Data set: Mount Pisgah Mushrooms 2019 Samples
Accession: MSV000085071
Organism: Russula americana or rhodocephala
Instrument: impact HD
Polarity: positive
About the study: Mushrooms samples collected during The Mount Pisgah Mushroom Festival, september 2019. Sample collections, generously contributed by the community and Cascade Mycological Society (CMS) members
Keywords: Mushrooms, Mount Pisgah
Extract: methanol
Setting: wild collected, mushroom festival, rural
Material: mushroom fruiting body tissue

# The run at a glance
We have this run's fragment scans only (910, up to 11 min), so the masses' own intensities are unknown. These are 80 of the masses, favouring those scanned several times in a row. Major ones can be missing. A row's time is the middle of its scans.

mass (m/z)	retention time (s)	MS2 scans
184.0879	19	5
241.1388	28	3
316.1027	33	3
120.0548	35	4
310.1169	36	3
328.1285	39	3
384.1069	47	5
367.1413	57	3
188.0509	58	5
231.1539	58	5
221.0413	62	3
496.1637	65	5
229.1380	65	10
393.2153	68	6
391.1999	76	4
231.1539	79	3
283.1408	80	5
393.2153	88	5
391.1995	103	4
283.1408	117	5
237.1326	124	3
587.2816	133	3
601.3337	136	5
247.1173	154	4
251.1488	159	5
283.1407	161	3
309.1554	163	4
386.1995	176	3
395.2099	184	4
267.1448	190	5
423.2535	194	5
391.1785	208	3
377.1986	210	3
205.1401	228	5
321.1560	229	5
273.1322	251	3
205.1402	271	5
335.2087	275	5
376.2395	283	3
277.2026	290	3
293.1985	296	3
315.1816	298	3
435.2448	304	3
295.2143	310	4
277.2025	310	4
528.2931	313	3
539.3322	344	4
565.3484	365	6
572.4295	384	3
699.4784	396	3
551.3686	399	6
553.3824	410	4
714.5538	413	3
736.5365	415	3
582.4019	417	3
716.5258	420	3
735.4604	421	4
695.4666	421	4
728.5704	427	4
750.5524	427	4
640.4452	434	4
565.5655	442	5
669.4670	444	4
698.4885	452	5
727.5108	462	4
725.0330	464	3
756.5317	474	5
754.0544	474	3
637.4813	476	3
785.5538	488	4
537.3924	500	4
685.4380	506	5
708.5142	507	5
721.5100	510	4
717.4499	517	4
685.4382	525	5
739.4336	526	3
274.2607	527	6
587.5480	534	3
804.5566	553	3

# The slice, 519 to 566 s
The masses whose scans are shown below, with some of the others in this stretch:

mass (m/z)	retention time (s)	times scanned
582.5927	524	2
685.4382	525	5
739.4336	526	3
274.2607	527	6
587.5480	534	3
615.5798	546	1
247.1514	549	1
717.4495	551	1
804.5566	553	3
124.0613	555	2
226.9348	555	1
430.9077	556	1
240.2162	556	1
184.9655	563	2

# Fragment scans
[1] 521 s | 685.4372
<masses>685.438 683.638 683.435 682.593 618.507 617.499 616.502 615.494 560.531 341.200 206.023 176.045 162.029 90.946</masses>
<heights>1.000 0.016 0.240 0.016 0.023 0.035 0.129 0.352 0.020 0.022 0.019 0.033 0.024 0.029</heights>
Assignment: Best ion formula, uncertain: C42H63NaO4P+. This ion alone may not settle the call.

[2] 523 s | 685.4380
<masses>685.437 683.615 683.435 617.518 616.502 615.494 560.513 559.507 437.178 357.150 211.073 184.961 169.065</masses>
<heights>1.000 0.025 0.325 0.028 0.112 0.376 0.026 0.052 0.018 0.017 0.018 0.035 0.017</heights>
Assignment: Best ion formula, uncertain: C42H63NaO4P+. This ion alone may not settle the call.

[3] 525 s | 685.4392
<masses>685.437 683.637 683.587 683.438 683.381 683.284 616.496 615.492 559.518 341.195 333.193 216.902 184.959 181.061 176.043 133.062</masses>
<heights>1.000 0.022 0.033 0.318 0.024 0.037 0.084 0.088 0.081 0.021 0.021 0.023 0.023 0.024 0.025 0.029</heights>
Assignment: Best ion formula, uncertain: C42H63NaO4P+. This ion alone may not settle the call.

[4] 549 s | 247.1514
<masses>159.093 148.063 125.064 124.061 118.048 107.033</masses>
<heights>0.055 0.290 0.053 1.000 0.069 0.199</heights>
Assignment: No confident match or formula.

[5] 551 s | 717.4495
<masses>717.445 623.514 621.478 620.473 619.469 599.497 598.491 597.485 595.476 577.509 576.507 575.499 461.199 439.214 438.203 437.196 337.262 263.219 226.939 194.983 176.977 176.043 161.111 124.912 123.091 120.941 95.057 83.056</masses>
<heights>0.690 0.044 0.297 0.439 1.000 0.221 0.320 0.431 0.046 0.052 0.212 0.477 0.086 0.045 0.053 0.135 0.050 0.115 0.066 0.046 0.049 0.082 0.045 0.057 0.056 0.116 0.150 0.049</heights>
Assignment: Assigned product ions: 619.469 C39H64NaO4+, 597.485 C37H66NaO4+. Likely the lipid PA 36:5 (C39H67O8P, [M+Na]+).

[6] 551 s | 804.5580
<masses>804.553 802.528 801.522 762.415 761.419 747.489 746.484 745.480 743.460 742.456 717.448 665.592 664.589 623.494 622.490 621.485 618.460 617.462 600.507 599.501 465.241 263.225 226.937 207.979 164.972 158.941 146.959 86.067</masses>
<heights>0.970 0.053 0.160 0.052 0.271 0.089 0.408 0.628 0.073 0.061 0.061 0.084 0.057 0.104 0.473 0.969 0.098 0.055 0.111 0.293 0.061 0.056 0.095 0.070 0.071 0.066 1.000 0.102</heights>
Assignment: Best ion formula, uncertain: C44H80NNaO8P+. This scan alone may not settle the call.

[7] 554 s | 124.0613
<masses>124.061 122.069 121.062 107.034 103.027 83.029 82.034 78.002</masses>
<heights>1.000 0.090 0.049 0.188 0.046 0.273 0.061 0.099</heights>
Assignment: Best ion formula, uncertain: C3H10NO4+. This scan alone may not settle the call.

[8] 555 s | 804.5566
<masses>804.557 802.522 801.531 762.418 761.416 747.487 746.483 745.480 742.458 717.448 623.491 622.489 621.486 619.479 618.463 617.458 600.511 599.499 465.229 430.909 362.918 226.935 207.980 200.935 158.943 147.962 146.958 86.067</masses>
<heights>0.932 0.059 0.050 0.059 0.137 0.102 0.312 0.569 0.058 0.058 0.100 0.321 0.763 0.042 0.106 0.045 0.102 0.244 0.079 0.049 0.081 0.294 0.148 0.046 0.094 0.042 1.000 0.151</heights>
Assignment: Best ion formula, uncertain: C44H80NNaO8P+. This scan alone may not settle the call.

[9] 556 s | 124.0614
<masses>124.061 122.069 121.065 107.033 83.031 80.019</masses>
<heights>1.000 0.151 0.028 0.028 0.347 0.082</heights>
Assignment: Best ion formula, uncertain: C3H10NO4+. This scan alone may not settle the call.

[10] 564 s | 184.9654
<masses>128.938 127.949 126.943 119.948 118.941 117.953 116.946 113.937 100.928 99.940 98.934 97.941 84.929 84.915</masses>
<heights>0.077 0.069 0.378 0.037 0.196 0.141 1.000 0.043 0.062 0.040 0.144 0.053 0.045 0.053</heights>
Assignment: Likely inorganic or metal-containing ion.

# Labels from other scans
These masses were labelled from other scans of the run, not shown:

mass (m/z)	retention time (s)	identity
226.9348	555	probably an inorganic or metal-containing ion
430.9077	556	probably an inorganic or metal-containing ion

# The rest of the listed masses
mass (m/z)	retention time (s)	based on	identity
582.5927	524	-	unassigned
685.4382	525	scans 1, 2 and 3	tentatively C42H63NaO4P+
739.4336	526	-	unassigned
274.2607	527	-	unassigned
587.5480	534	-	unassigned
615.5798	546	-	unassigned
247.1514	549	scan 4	unassigned
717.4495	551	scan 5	likely PA 36:5, C39H67O8P [M+Na]+
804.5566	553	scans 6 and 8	tentatively C44H80NNaO8P+
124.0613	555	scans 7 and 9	tentatively C3H10NO4+
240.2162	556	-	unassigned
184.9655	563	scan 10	probably an inorganic or metal-containing ion